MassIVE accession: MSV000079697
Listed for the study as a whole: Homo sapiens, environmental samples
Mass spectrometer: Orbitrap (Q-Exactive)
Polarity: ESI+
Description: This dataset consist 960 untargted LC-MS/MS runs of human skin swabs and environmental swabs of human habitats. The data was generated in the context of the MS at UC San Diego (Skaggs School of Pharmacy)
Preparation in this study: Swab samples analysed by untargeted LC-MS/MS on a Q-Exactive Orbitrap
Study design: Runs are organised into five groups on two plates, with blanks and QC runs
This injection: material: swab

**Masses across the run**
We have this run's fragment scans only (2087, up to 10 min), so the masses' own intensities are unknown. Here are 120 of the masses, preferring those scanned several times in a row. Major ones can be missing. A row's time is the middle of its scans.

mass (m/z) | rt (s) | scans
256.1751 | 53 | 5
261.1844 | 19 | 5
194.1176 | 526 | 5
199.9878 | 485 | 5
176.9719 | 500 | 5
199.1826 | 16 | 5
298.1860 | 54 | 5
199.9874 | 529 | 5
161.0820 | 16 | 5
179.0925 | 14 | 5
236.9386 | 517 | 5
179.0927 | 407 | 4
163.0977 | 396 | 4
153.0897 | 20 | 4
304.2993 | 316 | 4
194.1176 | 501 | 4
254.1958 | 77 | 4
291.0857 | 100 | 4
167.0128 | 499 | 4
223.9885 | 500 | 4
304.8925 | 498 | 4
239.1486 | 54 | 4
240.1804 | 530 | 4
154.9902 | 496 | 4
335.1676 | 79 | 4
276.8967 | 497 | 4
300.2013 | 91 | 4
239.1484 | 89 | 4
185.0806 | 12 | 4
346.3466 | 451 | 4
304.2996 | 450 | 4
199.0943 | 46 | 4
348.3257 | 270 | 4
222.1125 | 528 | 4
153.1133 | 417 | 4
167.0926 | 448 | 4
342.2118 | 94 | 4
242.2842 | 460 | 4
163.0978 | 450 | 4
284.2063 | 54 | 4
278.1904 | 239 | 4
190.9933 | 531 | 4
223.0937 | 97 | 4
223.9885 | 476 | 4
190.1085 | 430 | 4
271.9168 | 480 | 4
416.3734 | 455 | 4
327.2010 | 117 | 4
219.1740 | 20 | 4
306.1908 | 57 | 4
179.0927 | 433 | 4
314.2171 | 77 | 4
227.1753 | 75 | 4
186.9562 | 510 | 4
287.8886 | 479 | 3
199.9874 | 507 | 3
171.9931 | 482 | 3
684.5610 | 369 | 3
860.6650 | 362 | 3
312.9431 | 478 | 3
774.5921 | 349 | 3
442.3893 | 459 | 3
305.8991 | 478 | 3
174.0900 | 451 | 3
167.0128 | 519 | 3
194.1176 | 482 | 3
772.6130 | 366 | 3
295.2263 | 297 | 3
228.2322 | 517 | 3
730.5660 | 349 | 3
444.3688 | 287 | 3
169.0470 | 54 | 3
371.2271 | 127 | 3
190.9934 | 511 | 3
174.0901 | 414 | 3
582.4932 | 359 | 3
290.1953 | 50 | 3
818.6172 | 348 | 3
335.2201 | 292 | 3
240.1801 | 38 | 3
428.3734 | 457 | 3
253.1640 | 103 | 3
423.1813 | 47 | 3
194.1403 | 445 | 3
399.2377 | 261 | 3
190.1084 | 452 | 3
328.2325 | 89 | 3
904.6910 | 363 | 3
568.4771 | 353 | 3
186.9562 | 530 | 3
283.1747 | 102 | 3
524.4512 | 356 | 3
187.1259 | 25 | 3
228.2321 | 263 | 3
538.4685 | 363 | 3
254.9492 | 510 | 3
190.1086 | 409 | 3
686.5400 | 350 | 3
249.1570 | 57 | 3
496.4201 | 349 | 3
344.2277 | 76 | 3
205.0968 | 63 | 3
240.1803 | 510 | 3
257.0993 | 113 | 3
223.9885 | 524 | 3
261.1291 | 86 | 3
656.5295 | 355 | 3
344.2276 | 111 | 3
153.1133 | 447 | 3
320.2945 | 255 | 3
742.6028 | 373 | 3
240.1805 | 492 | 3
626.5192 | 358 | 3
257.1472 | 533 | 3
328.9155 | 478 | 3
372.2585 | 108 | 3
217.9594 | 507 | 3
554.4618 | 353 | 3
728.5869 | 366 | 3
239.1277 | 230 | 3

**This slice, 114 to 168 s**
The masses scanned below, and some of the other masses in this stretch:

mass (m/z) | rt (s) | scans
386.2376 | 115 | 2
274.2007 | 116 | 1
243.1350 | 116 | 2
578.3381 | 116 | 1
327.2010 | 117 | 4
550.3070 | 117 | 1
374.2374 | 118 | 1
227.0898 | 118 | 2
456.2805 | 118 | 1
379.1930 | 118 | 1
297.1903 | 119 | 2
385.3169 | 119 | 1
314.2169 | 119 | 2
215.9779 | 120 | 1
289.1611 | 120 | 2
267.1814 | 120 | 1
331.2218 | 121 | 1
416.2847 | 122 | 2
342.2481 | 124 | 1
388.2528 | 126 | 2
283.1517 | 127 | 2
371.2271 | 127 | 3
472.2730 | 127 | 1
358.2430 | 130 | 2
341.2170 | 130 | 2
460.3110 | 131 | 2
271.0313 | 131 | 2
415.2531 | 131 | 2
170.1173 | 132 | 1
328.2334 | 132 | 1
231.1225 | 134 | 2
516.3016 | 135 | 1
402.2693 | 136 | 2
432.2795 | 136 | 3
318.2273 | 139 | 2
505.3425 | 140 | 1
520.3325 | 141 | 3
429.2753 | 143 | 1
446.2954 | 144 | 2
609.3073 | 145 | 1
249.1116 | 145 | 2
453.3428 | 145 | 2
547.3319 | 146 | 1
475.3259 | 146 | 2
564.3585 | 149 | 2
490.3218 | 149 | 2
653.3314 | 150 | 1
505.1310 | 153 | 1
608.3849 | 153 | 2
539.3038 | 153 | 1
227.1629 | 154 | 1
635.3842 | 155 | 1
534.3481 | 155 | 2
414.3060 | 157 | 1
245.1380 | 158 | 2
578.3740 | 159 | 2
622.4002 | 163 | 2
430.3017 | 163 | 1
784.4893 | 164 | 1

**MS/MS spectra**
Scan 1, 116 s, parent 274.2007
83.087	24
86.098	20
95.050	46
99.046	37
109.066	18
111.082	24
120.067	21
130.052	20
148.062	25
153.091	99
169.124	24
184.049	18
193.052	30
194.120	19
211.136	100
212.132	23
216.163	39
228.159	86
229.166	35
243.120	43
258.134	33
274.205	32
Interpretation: Tentative composition C14H28NO4+. This scan alone may not settle the call.

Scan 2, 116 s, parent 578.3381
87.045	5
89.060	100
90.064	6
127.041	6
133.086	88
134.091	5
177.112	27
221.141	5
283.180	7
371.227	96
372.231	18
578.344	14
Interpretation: Small ions: 89.060 C4H9O2+. Often a marker: 89.060 (polyethylene glycol unit); isomers are possible.

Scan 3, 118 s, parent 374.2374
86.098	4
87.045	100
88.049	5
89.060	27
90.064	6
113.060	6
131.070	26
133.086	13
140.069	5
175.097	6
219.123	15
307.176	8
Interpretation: Small ions: 131.070 C6H11O3+, 113.060 C6H9O2+, 89.060 C4H9O2+, 87.045 C4H7O2+. Often a marker: 89.060 (polyethylene glycol unit); isomers are possible.

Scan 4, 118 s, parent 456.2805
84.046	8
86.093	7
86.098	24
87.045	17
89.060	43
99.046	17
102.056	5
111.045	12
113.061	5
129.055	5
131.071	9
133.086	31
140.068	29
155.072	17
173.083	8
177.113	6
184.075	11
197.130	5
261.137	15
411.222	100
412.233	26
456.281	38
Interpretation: Small ions: 129.055 C6H9O3+, 89.060 C4H9O2+. Often a marker: 89.060 (polyethylene glycol unit); isomers are possible.

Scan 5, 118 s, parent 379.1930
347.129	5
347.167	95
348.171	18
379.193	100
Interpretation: Likely formula C15H32O9 ([M+Na]+, ion C15H32NaO9+). Another ion of the same compound would help confirm this. Estimated probability 0.84.
Peaks:
- 347.167 = C14H28NaO8+ loss of CH4O
- 379.193 = C15H32NaO9+ precursor

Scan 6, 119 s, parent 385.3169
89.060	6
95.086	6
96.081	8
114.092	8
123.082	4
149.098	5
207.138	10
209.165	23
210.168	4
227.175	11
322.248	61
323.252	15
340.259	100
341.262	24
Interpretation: Mass differences fit C2H7N to 340.259. Small ions: 114.092 C6H12NO+, 96.081 C6H10N+, 95.086 C7H11+, 89.060 C4H9O2+. Formula candidates: C20H41N4O3+, score 0.19.

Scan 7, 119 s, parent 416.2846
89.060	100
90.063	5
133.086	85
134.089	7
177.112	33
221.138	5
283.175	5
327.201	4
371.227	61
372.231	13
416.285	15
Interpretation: Likely formula C18H38O9 ([M+NH4]+, ion C18H42NO9+). Estimated probability 0.84. Class: Organooxygen compounds.
Ranked candidates for C18H38O9 [M+NH4]+:
- 3,6,9,12,15,18,21,24-octaoxahexacosan-1-ol, CCOCCOCCOCCOCCOCCOCCOCCOCCO (41%)
- none of these (59%)
Peaks:
- 89.060 = C4H9O2+
- 221.138 = C10H21O5+
- 283.175 = C12H27O7+
- 327.201 = C14H31O8+ loss of C4H11NO
- 371.227 = C16H35O9+ loss of C2H7N
- 416.285 = C18H42NO9+ precursor

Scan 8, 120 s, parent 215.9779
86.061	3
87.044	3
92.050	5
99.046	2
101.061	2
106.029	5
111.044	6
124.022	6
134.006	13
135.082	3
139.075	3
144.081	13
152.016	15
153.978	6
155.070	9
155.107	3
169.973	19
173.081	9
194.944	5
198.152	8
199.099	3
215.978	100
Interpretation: [M+H]+ of C7H5NO3S2, probably 2-Benzothiazolesulfonic acid, O=S(=O)(O)c1nc2ccccc2s1.

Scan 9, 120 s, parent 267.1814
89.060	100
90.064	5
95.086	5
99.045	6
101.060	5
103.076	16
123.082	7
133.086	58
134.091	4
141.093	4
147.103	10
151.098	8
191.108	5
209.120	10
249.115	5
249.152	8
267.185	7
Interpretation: Small ions: 151.098 C7H11N4+, 103.076 C5H11O2+, 89.060 C4H9O2+. Often a marker: 89.060 (polyethylene glycol unit); isomers are possible.

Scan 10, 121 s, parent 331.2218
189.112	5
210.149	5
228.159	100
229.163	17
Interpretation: Formula candidates: C16H31N2O5+, score 0.63. Top candidate: [M+H]+ of C16H30N2O5. Under C16H31N2O5+: fragment formulas: 228.159 C12H22NO3+, 210.149 C12H20NO2+, 189.112 C9H17O4+.

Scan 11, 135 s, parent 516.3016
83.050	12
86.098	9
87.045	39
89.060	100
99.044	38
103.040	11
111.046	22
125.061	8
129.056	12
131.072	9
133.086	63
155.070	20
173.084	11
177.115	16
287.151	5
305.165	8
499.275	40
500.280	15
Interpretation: Tentative composition C22H46NO12+. Estimated probability 0.69.
Ranked candidates for C22H42O12 [M+NH4]+:
- OCCOCCOCCOCCOC1COC2C(OCCOCCOCCOCCO)COC12 (28%)
- O=C(CCCCC(=O)OCCOCCOCCOCCO)OCCOCCOCCOCCO (6%)
- OCCOCCOCCOCCOCCOC1COC2C(OCCOCCOCCO)COC12 (in silico) (3%)
- none of these (63%)
Peaks:
- 83.050 = C5H7O+
- 87.045 = C4H7O2+
- 89.060 = C4H9O2+
- 99.044 = C5H7O2+
- 155.070 = C8H11O3+
- 173.084 = C11H11NO+•
- 499.275 = C22H43O12+ loss of NH3

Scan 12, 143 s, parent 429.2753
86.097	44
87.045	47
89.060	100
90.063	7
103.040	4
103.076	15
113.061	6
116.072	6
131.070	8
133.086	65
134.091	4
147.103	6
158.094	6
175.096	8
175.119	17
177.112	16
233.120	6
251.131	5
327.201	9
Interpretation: Small ions: 131.070 C6H11O3+, 103.076 C5H11O2+, 89.060 C4H9O2+, 87.045 C4H7O2+, 86.097 C5H12N+. Often a marker: 89.060 (polyethylene glycol unit), 86.097 (leucine or isoleucine immonium); isomers are possible.

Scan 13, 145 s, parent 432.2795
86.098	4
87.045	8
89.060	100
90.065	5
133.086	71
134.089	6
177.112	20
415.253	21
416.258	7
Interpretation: [M+NH4]+ of C18H38O10, probably Nonaethylene glycol, OCCOCCOCCOCCOCCOCCOCCOCCOCCO. Estimated probability 0.87. Class: Organooxygen compounds.
Ranked candidates for C18H38O10 [M+NH4]+:
- Nonaethylene glycol, OCCOCCOCCOCCOCCOCCOCCOCCOCCO (87%)
- none of these (13%)
Peaks:
- 89.060 = C4H9O2+ from *CCOCCO
- 415.253 = C18H39O10+ loss of NH3

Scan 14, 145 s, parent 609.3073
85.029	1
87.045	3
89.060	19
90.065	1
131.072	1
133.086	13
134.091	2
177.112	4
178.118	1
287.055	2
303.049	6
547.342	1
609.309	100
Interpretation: Likely formula C26H50O14 ([M+Na]+, ion C26H50NaO14+). Another ion of the same compound would help confirm this. Estimated probability 0.90.
Peaks:
- 85.029 = C4H5O2+
- 87.045 = C4H7O2+
- 89.060 = C4H9O2+
- 287.055 = C15H11O6+
- 609.309 = C26H50NaO14+ precursor

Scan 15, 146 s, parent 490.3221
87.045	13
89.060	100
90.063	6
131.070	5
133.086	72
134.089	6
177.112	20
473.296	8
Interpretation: [M+NH4]+ of C21H44O11, probably COCCOCCOCCOCCOCCOCCOCCOCCOCCOCCO. Estimated probability 0.72. Class: Organooxygen compounds.
Ranked candidates for C21H44O11 [M+NH4]+:
- COCCOCCOCCOCCOCCOCCOCCOCCOCCOCCO (72%)
- none of these (28%)
Peaks:
- 87.045 = C4H7O2+
- 89.060 = C4H9O2+
- 131.070 = C6H11O3+
- 473.296 = C21H45O11+ loss of NH3

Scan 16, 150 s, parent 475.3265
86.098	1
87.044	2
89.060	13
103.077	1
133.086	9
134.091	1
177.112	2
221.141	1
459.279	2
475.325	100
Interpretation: Formula candidates: C25H47O8+, score 0.64. Top candidate: [M+H]+ of C25H46O8. Under C25H47O8+: fragment formulas: 89.060 C4H9O2+, 87.044 C4H7O2+.

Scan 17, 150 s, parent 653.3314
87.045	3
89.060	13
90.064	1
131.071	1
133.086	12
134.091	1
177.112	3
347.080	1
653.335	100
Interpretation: Small ions: 131.071 C6H11O3+, 89.060 C4H9O2+, 87.045 C4H7O2+. Often a marker: 89.060 (polyethylene glycol unit); isomers are possible.

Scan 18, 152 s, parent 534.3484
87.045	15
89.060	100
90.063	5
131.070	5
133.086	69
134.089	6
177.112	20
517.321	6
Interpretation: Likely formula C23H48O12 ([M+NH4]+, ion C23H52NO12+). Estimated probability 0.81. Class: Organooxygen compounds.
Ranked candidates for C23H48O12 [M+NH4]+:
- COCCOCCOCCOCCOCCOCCOCCOCCOCCOCCOCCO (13%)
- CC(O)COCCOCCOCCOCCOCCOCCOCCOCCOCCOCCO (4%)
- none of these (83%)
Peaks:
- 87.045 = C4H7O2+
- 89.060 = C4H9O2+
- 131.070 = C6H11O3+
- 517.321 = C23H49O12+ loss of NH3

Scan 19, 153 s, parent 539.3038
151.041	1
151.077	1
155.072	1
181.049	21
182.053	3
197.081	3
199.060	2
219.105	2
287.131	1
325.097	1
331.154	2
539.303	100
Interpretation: Appears at about the same time as scan 18, and the two masses fit one molecule, C23H48O12, as [M+NH4]+ there and [M+Na]+ here. Tentatively COCCOCCOCCOCCOCCOCCOCCOCCOCCOCCOCCO (C23H48O12, [M+Na]+). Another ion of the same compound would help confirm this. Estimated probability 0.63.
Peaks:
- 181.049 = C9H9O4+
- 197.081 = C10H13O4+
- 199.060 = C9H11O5+
- 539.303 = C23H48NaO12+ precursor

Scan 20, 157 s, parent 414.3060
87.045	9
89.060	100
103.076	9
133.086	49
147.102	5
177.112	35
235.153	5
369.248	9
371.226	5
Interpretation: Small ions: 147.102 C7H15O3+, 103.076 C5H11O2+, 89.060 C4H9O2+, 87.045 C4H7O2+. Often a marker: 89.060 (polyethylene glycol unit); isomers are possible.

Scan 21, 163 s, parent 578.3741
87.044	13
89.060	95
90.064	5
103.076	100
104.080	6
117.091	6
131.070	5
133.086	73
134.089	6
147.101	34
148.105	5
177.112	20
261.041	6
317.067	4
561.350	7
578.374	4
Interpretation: [M+NH4]+ of C25H52O13, probably COCCOCCOCCOCCOCCOCCOCCOCCOCCOCCOCCOCCO. Estimated probability 0.70. Class: Organooxygen compounds.
Ranked candidates for C25H52O13 [M+NH4]+:
- COCCOCCOCCOCCOCCOCCOCCOCCOCCOCCOCCOCCO (70%)
- none of these (30%)
Peaks:
- 87.044 = C4H7O2+
- 89.060 = C4H9O2+
- 103.076 = C5H11O2+ from *CCOCCOC
- 117.091 = C6H13O2+
- 131.070 = C6H11O3+
- 147.101 = C7H15O3+ from *CCOCCOCCOC
- 561.350 = C25H53O13+ loss of NH3
- 578.374 = C25H56NO13+ precursor

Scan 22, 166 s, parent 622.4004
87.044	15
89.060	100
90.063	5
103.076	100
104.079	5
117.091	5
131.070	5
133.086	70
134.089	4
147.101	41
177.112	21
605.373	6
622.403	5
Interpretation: Tentatively COCCOCCOCCOCCOCCOCCOCCOCCOCCOCCOCCOCCOCCO (C27H56O14, [M+NH4]+). Estimated probability 0.65. Class: Organooxygen compounds.
Ranked candidates for C27H56O14 [M+NH4]+:
- COCCOCCOCCOCCOCCOCCOCCOCCOCCOCCOCCOCCOCCO (65%)
- none of these (35%)
Peaks:
- 87.044 = C4H7O2+
- 89.060 = C4H9O2+
- 103.076 = C5H11O2+
- 117.091 = C6H13O2+
- 131.070 = C6H11O3+
- 147.101 = C7H15O3+
- 622.403 = C27H60NO14+ precursor

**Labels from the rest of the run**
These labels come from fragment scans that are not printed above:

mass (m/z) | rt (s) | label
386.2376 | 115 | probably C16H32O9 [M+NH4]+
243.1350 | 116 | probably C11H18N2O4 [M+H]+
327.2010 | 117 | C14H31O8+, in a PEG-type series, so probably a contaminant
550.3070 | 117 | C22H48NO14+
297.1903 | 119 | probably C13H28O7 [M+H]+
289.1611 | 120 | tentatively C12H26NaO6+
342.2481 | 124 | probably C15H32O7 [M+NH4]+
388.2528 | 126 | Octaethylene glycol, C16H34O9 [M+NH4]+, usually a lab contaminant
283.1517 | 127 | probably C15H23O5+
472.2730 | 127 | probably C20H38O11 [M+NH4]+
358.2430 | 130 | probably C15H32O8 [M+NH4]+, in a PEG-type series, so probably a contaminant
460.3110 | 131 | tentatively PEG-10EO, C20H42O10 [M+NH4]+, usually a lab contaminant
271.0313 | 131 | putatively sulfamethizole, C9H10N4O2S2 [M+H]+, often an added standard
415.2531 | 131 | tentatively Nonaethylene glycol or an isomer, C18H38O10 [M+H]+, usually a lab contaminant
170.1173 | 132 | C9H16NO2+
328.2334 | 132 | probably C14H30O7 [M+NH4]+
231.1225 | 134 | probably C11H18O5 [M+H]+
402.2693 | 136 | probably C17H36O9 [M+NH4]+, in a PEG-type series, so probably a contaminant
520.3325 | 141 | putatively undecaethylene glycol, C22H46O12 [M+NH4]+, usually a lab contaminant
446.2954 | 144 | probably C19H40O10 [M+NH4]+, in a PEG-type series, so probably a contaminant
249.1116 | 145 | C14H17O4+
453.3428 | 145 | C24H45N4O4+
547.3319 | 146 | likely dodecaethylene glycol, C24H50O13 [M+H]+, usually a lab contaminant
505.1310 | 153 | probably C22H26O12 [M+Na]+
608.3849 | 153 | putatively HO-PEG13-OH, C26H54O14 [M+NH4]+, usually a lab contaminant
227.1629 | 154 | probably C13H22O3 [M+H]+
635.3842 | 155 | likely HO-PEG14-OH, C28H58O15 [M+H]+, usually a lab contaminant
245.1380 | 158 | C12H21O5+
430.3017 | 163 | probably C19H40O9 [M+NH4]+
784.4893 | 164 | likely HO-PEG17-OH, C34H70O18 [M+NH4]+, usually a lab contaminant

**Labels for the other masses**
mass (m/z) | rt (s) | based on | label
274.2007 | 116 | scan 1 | tentatively C14H28NO4+
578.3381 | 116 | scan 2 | unlabelled
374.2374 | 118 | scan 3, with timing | probably [M+NH4]+ of the molecule that gives 379.1930 (C15H32O9)
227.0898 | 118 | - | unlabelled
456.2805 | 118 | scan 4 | unlabelled
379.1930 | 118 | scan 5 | probably C15H32O9 [M+Na]+
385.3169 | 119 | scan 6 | unlabelled
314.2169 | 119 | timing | probably [M+NH4]+ of the molecule that gives 297.1903 (C13H28O7)
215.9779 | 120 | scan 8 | likely 2-Benzothiazolesulfonic acid, C7H5NO3S2 [M+H]+, usually a lab contaminant
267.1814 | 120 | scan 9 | unlabelled
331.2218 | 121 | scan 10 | unlabelled
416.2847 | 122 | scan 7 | probably C18H38O9 [M+NH4]+, in a PEG-type series, so probably a contaminant
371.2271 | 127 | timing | probably [M+H]+ of the molecule that gives 388.2528 (Octaethylene glycol), usually a lab contaminant
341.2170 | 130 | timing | probably [M+H]+ of the molecule that gives 358.2430 (C15H32O8), in a PEG-type series, so probably a contaminant
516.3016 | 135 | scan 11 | tentatively C22H46NO12+
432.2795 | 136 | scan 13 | likely Nonaethylene glycol, C18H38O10 [M+NH4]+, usually a lab contaminant
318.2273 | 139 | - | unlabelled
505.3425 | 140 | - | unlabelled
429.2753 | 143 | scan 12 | unlabelled
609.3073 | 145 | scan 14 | probably C26H50O14 [M+Na]+
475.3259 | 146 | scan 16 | unlabelled
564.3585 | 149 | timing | probably [M+NH4]+ of the molecule that gives 547.3319 (likely dodecaethylene glycol), usually a lab contaminant
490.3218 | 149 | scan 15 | likely COCCOCCOCCOCCOCCOCCOCCOCCOCCOCCO, C21H44O11 [M+NH4]+, usually a lab contaminant
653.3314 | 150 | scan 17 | unlabelled
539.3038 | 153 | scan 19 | tentatively COCCOCCOCCOCCOCCOCCOCCOCCOCCOCCOCCO, C23H48O12 [M+Na]+, usually a lab contaminant
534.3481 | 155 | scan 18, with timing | probably [M+NH4]+ of the molecule that gives 539.3038 (tentatively COCCOCCOCCOCCOCCOCCOCCOCCOCCOCCOCCO), usually a lab contaminant
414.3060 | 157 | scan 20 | unlabelled
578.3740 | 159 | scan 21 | likely COCCOCCOCCOCCOCCOCCOCCOCCOCCOCCOCCOCCO, C25H52O13 [M+NH4]+, usually a lab contaminant
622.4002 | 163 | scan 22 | tentatively COCCOCCOCCOCCOCCOCCOCCOCCOCCOCCOCCOCCOCCO, C27H56O14 [M+NH4]+, usually a lab contaminant

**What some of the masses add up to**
- At 118 s, 2 masses probably come from one molecule, C15H32O9: 379.1930 [M+Na]+ and 374.2374 [M+NH4]+.
- At 119 s, 2 masses probably come from one molecule, C13H28O7: 297.1903 [M+H]+ and 314.2169 [M+NH4]+.
- At 126 s, 2 masses probably come from one molecule, Octaethylene glycol (C16H34O9), usually a lab contaminant: 388.2528 [M+NH4]+ and 371.2271 [M+H]+.
- At 130 s, 2 masses probably come from one molecule, C15H32O8, in a PEG-type series, so probably a contaminant: 358.2430 [M+NH4]+ and 341.2170 [M+H]+.
- At 146 s, 2 masses probably come from one molecule, likely dodecaethylene glycol (C24H50O13), usually a lab contaminant: 547.3319 [M+H]+ and 564.3585 [M+NH4]+.
- At 153 s, 2 masses probably come from one molecule, tentatively COCCOCCOCCOCCOCCOCCOCCOCCOCCOCCOCCO (C23H48O12), usually a lab contaminant: 539.3038 [M+Na]+ and 534.3481 [M+NH4]+.